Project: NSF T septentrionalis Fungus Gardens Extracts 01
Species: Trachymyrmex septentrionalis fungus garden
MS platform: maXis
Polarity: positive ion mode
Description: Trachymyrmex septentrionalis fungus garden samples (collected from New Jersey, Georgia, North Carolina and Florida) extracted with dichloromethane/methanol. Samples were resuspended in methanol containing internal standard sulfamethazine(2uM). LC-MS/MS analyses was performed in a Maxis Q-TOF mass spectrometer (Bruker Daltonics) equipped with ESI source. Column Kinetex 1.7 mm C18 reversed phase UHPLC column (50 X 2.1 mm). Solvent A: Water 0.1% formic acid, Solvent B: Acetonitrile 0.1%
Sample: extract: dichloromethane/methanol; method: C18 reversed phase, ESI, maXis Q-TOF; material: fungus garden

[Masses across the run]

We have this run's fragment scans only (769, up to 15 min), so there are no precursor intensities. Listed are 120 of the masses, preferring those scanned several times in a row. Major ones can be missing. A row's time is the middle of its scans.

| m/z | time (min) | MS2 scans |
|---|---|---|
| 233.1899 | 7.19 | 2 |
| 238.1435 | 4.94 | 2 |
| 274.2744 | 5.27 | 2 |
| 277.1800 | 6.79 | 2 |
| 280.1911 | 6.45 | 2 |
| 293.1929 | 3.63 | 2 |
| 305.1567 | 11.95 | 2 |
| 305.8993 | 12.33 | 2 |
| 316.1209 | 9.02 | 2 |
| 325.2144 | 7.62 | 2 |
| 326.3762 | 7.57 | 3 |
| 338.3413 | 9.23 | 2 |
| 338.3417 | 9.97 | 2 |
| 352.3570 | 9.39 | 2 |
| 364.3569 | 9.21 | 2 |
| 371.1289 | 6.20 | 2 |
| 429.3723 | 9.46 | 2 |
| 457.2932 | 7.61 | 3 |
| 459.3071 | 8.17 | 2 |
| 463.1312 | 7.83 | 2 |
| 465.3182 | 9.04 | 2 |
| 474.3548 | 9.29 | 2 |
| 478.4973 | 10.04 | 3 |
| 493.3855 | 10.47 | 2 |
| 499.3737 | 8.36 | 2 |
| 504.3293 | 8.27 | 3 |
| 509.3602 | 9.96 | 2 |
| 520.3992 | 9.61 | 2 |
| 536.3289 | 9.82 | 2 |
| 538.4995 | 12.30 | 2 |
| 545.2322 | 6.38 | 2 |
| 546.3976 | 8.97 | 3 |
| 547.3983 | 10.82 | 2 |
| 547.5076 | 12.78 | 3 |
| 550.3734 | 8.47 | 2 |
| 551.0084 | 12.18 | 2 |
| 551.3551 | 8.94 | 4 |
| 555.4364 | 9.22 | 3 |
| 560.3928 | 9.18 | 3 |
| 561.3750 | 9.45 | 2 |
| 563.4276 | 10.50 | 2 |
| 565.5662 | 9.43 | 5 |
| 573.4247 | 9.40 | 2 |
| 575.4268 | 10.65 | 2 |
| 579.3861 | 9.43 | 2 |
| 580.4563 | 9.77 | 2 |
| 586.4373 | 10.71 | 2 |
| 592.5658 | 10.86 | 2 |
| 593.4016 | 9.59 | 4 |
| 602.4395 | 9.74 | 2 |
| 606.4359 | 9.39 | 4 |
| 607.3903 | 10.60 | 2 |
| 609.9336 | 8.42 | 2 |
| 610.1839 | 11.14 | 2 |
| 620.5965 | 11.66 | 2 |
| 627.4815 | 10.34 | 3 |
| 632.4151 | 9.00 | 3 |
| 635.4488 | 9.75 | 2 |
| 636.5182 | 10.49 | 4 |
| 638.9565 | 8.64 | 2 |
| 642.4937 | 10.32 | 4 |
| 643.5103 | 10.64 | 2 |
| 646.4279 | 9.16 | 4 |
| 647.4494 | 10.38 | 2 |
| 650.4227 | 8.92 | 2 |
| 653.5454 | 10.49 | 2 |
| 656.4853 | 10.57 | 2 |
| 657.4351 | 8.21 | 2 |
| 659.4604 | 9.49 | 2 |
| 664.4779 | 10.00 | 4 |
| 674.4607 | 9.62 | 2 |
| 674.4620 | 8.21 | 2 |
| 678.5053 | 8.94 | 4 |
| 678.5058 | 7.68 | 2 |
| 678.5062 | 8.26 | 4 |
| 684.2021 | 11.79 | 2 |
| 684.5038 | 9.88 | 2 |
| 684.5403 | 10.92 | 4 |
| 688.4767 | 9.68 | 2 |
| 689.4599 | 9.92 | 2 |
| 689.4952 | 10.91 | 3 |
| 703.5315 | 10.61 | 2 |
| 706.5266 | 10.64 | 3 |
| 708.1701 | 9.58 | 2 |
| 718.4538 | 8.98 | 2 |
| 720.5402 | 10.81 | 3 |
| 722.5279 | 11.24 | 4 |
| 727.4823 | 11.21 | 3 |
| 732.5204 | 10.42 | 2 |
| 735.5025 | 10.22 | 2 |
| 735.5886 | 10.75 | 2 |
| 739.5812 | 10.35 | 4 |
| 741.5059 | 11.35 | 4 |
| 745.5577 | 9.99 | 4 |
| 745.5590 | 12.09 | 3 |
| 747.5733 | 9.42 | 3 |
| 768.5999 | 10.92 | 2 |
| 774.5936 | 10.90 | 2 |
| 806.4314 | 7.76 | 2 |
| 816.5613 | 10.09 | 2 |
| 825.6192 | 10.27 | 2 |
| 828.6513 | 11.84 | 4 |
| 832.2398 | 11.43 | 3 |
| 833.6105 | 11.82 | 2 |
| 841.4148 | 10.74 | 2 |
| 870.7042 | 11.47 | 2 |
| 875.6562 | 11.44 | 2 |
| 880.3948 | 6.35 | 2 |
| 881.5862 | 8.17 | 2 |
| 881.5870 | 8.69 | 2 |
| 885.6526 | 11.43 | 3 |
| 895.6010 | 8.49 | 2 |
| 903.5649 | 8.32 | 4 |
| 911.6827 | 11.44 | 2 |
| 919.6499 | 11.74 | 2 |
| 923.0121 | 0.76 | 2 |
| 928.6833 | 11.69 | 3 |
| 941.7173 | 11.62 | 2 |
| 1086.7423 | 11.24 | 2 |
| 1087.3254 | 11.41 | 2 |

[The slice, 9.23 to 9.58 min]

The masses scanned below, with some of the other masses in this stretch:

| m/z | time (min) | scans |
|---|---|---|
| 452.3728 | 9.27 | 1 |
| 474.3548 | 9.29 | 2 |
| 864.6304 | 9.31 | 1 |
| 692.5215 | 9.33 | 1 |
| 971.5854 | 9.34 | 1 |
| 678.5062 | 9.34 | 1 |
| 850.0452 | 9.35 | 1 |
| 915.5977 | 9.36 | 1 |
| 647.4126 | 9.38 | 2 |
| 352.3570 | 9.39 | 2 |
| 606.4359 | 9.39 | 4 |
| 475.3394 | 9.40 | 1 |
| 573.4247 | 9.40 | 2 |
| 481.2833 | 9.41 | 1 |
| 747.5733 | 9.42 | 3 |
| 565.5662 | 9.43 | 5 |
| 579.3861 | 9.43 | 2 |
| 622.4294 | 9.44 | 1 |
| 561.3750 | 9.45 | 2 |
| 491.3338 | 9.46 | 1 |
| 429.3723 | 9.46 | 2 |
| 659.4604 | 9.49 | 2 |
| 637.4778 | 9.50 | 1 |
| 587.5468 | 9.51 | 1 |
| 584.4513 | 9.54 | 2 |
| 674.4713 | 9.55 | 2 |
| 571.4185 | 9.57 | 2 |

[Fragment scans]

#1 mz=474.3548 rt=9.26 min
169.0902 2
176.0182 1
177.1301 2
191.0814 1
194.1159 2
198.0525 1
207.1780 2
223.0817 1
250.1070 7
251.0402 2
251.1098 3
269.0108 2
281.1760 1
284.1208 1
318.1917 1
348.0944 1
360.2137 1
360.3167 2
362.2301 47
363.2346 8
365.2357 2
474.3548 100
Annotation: Tentative composition C29H48NO4+. This scan alone may not settle the call.

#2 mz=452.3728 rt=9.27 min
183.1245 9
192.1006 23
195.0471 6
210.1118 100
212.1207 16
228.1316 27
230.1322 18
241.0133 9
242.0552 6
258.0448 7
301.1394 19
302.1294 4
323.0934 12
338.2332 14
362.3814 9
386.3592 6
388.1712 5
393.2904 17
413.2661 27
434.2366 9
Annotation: Tentative composition C27H50NO4+.

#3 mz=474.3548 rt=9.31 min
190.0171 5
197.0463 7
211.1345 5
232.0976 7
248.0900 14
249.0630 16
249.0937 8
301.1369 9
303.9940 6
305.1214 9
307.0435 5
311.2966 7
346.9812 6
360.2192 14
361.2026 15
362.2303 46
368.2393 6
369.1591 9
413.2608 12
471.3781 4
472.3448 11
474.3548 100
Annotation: Tentative composition C29H48NO4+. This scan alone may not settle the call.

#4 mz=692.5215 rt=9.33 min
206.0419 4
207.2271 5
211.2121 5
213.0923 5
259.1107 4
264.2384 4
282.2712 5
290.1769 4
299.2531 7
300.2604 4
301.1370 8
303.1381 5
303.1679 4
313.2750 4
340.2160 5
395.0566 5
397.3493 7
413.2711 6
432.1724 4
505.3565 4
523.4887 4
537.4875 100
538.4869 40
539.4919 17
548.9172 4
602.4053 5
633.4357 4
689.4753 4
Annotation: Probably PA 34:1, C37H71O8P, as [M+NH4]+. Confidence 0.75.
Annotated peaks:
- 537.4875 C34H65O4+
- 206.0419 C3H13NO7P+

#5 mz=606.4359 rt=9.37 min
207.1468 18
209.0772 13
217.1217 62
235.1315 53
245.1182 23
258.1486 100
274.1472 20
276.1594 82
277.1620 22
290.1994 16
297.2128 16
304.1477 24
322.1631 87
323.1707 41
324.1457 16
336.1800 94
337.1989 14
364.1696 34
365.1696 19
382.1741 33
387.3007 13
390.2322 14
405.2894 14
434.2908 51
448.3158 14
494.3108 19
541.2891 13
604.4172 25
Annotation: Tentative composition C35H60NO7+. Confidence 0.63.
Annotated peaks:
- 494.3108 C27H44NO7+
- 448.3158 C27H44O5+•
- 434.2908 C25H40NO5+
- 336.1800 C18H26NO5+
- 322.1631 C17H24NO5+
- 276.1594 C16H22NO3+
- 258.1486 C16H20NO2+
- 245.1182 C15H17O3+
- 217.1217 C14H17O2+

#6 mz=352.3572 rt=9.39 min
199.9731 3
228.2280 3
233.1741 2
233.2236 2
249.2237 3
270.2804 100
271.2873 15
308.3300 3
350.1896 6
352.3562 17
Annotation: Tentative composition C23H46NO+. This scan alone may not settle the call.

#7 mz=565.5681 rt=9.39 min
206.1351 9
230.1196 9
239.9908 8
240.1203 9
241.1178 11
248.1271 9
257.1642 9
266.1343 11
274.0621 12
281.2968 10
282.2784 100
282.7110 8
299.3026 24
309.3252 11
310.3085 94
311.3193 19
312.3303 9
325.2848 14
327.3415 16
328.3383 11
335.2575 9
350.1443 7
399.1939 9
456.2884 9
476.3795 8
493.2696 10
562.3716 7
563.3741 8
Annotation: The ion is C36H73N2O2+. This scan alone may not settle the call.

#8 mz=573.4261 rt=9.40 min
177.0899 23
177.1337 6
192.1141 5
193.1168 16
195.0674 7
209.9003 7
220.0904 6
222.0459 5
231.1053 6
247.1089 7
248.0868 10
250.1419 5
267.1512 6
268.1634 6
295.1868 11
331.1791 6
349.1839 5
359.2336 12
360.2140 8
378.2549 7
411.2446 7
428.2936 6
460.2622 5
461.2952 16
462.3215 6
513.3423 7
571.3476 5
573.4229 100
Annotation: Tentative composition C32H58N2NaO5+. This ion alone may not settle the call.

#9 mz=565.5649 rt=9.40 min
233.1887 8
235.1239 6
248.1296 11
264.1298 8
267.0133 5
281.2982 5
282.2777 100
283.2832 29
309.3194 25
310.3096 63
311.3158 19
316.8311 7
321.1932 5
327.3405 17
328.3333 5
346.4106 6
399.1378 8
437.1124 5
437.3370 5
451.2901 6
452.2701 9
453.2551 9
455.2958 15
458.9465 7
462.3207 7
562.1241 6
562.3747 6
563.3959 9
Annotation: Tentative composition C36H73N2O2+. Confidence 0.58.
Annotated peaks:
- 310.3096 C20H40NO+
- 282.2777 C18H36NO+
- 233.1887 C16H25O+
Chance of each structure for C36H72N2O2 [M+H]+:
- N-[2-(hexadecanoylamino)ethyl]octadecanamide, CCCCCCCCCCCCCCCCCC(=O)NCCNC(=O)CCCCCCCCCCCCCCC 0.15
- N-[4-(hexadecanoylamino)butyl]hexadecanamide, CCCCCCCCCCCCCCCC(=O)NCCCCNC(=O)CCCCCCCCCCCCCCC 0.06
- not listed 0.79

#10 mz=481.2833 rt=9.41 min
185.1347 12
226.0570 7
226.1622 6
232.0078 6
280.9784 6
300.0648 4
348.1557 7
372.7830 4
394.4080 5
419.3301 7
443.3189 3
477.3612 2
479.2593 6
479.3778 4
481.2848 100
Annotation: Tentative composition C28H43NaO3P+. This ion alone may not settle the call.

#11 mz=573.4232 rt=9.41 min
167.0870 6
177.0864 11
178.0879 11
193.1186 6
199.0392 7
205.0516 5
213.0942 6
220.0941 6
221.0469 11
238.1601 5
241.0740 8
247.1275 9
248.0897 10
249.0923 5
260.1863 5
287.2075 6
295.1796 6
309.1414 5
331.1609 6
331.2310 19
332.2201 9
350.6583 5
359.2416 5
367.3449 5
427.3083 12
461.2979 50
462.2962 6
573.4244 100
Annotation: Tentative composition C32H58N2NaO5+. This ion alone may not settle the call. Confidence 0.74.
Annotated peaks:
- 573.4244 C32H58N2NaO5+ (precursor)
- 461.2979 C24H42N2NaO5+
- 359.2416 C20H34NNaO3+•
- 309.1414 C13H22N2NaO5+
- 295.1796 C19H23N2O+
- 260.1863 C13H26NO4+
- 248.0897 C11H15NNaO4+
- 247.1275 C10H19N2O5+
- 220.0941 C10H15NNaO3+
- 199.0392 C12H7O3+
- 193.1186 C7H17N2O4+
- 177.0864 C6H13N2O4+

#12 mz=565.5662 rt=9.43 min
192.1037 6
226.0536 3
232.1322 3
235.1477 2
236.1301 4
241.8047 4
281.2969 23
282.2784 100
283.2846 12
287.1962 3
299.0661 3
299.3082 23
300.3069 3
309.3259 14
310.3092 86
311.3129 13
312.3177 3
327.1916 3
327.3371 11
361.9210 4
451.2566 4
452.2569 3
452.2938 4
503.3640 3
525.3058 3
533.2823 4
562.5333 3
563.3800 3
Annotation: [M+H]+ of C36H72N2O2; probably N-[2-(hexadecanoylamino)ethyl]octadecanamide, CCCCCCCCCCCCCCCCCC(=O)NCCNC(=O)CCCCCCCCCCCCCCC or a near isomer. Confidence 0.74. Class: Fatty Acyls. This scan alone may not settle the call.
Annotated peaks:
- 327.3371 C20H43N2O+
- 310.3092 C20H40NO+
- 309.3259 C20H41N2+
- 282.2784 C18H36NO+

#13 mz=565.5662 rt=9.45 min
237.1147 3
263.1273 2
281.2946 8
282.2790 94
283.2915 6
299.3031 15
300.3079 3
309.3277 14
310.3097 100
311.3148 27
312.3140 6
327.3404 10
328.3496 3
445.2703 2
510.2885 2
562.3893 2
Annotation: [M+H]+ of C36H72N2O2; probably N-[2-(hexadecanoylamino)ethyl]octadecanamide, CCCCCCCCCCCCCCCCCC(=O)NCCNC(=O)CCCCCCCCCCCCCCC or a near isomer. Confidence 0.74. Class: Fatty Acyls. This scan alone may not settle the call.
Annotated peaks:
- 310.3097 C20H40NO+
- 282.2790 C18H36NO+
- 281.2946 C18H37N2+

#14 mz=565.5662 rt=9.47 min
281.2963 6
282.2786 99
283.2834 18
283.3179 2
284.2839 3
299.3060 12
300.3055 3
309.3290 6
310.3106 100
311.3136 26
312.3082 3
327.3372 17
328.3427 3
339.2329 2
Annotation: [M+H]+ of C36H72N2O2; probably N-[2-(hexadecanoylamino)ethyl]octadecanamide, CCCCCCCCCCCCCCCCCC(=O)NCCNC(=O)CCCCCCCCCCCCCCC or a near isomer. Confidence 0.74. Class: Fatty Acyls. This scan alone may not settle the call.
Annotated peaks:
- 327.3372 C20H43N2O+
- 310.3106 C20H40NO+
- 299.3060 C18H39N2O+
- 282.2786 C18H36NO+

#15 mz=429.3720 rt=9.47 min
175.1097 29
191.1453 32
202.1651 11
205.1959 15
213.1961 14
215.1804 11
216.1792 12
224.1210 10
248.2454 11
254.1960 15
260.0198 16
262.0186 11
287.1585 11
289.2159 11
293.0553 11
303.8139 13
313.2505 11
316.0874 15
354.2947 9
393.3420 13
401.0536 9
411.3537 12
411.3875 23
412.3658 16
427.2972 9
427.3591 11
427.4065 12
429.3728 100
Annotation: Tentative composition C29H49O2+. Much of the strong signal is not assigned to this ion.

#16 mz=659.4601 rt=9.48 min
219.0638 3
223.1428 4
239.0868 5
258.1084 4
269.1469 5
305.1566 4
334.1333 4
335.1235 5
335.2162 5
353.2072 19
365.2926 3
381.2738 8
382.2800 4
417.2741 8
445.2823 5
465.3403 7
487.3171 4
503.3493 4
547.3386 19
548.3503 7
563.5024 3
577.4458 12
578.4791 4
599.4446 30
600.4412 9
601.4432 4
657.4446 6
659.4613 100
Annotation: C36H64N2NaO7+; most likely C36H64N2O7 as [M+Na]+. No structure assigned. Confidence 0.84. Class: Carboxylic acids and derivatives. This scan alone may not settle the call.
Annotated peaks:
- 659.4613 C36H64N2NaO7+ (precursor)
- 578.4791 C35H64NO5+ (loss of CNNaO2)
- 417.2741 C24H37N2O4+
- 382.2800 C18H40NO7+
- 365.2926 C23H38N2Na+
- 335.2162 C15H31N2O6+
- 305.1566 C12H26NaO7+
- 269.1469 C11H22N2NaO4+
- 239.0868 C7H15N2O7+

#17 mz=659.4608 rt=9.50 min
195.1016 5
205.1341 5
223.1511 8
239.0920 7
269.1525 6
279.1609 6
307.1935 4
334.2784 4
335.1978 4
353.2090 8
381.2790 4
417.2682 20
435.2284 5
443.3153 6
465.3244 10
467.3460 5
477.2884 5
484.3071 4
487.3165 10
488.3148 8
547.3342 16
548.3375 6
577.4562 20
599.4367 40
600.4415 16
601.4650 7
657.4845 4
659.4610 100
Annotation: C36H64N2NaO7+; most likely C36H64N2O7 as [M+Na]+. No structure assigned. Confidence 0.82. Class: Carboxylic acids and derivatives. This scan alone may not settle the call.
Annotated peaks:
- 659.4610 C36H64N2NaO7+ (precursor)
- 601.4650 C35H64NNaO5+•
- 599.4367 C34H60N2NaO5+ (loss of C2H4O2)
- 547.3342 C28H48N2NaO7+
- 443.3153 C28H43O4+
- 353.2090 C21H30NaO3+
- 307.1935 C21H25NO+•
- 279.1609 C19H21NO+•
- 269.1525 C18H21O2+
- 239.0920 C12H15O5+
- 205.1341 C12H17N2O+
- 195.1016 C11H15O3+

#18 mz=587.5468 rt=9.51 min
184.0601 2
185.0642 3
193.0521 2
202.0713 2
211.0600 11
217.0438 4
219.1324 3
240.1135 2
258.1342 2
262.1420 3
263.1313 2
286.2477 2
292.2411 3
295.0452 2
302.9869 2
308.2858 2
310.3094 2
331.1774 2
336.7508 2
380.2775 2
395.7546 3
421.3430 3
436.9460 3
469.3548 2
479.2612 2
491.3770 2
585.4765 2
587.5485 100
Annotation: The ion is C36H72N2NaO2+. This ion alone may not settle the call.

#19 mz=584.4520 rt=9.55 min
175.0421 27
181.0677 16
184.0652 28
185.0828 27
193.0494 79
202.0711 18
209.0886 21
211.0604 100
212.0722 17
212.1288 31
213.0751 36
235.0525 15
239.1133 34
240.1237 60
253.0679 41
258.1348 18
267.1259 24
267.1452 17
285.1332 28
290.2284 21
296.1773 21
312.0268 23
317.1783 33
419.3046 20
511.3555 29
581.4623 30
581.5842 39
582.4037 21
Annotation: Tentative composition C33H62NO7+. Confidence 0.64.
Annotated peaks:
- 296.1773 C20H24O2+•
- 285.1332 C14H21O6+
- 267.1452 C14H21NO4+•
- 240.1237 C12H18NO4+
- 239.1133 C9H19O7+
- 213.0751 C10H13O5+
- 212.1288 C11H18NO3+
- 211.0604 C10H11O5+
- 202.0711 C8H12NO5+
- 193.0494 C10H9O4+
- 185.0828 C12H11NO+•

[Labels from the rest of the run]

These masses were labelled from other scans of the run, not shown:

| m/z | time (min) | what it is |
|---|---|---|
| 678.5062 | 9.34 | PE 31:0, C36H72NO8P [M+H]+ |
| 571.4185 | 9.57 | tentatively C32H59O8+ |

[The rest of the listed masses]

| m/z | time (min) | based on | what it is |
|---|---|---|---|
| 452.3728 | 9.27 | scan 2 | tentatively C27H50NO4+ |
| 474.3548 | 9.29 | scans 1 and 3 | tentatively C29H48NO4+ |
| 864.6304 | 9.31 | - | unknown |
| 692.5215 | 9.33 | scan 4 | likely PA 34:1, C37H71O8P [M+NH4]+ |
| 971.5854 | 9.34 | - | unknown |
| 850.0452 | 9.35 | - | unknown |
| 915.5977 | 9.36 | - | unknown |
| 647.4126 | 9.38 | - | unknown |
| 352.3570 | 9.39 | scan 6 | tentatively C23H46NO+ |
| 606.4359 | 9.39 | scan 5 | tentatively C35H60NO7+ |
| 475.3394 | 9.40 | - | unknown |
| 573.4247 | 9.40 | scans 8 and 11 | tentatively C32H58N2NaO5+ |
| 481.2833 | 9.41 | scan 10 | tentatively C28H43NaO3P+ |
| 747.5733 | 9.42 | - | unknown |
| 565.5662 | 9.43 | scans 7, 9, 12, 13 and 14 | likely N-[2-(hexadecanoylamino)ethyl]octadecanamide or an isomer, C36H72N2O2 [M+H]+, usually a lab contaminant |
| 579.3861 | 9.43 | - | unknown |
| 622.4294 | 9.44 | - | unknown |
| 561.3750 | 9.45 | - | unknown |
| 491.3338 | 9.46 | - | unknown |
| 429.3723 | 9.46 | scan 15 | tentatively C29H49O2+ (the spectrum may be mixed) |
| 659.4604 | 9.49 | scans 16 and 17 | probably C36H64N2O7 [M+Na]+ |
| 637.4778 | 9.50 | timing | probably [M+H]+ of the molecule that gives 659.4604 (C36H64N2O7) |
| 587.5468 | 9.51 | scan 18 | probably C36H72N2NaO2+ |
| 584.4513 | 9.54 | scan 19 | tentatively C33H62NO7+ |
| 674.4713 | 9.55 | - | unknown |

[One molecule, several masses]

- At 9.49 min, 2 masses probably come from one molecule, C36H64N2O7: 659.4604 [M+Na]+ and 637.4778 [M+H]+.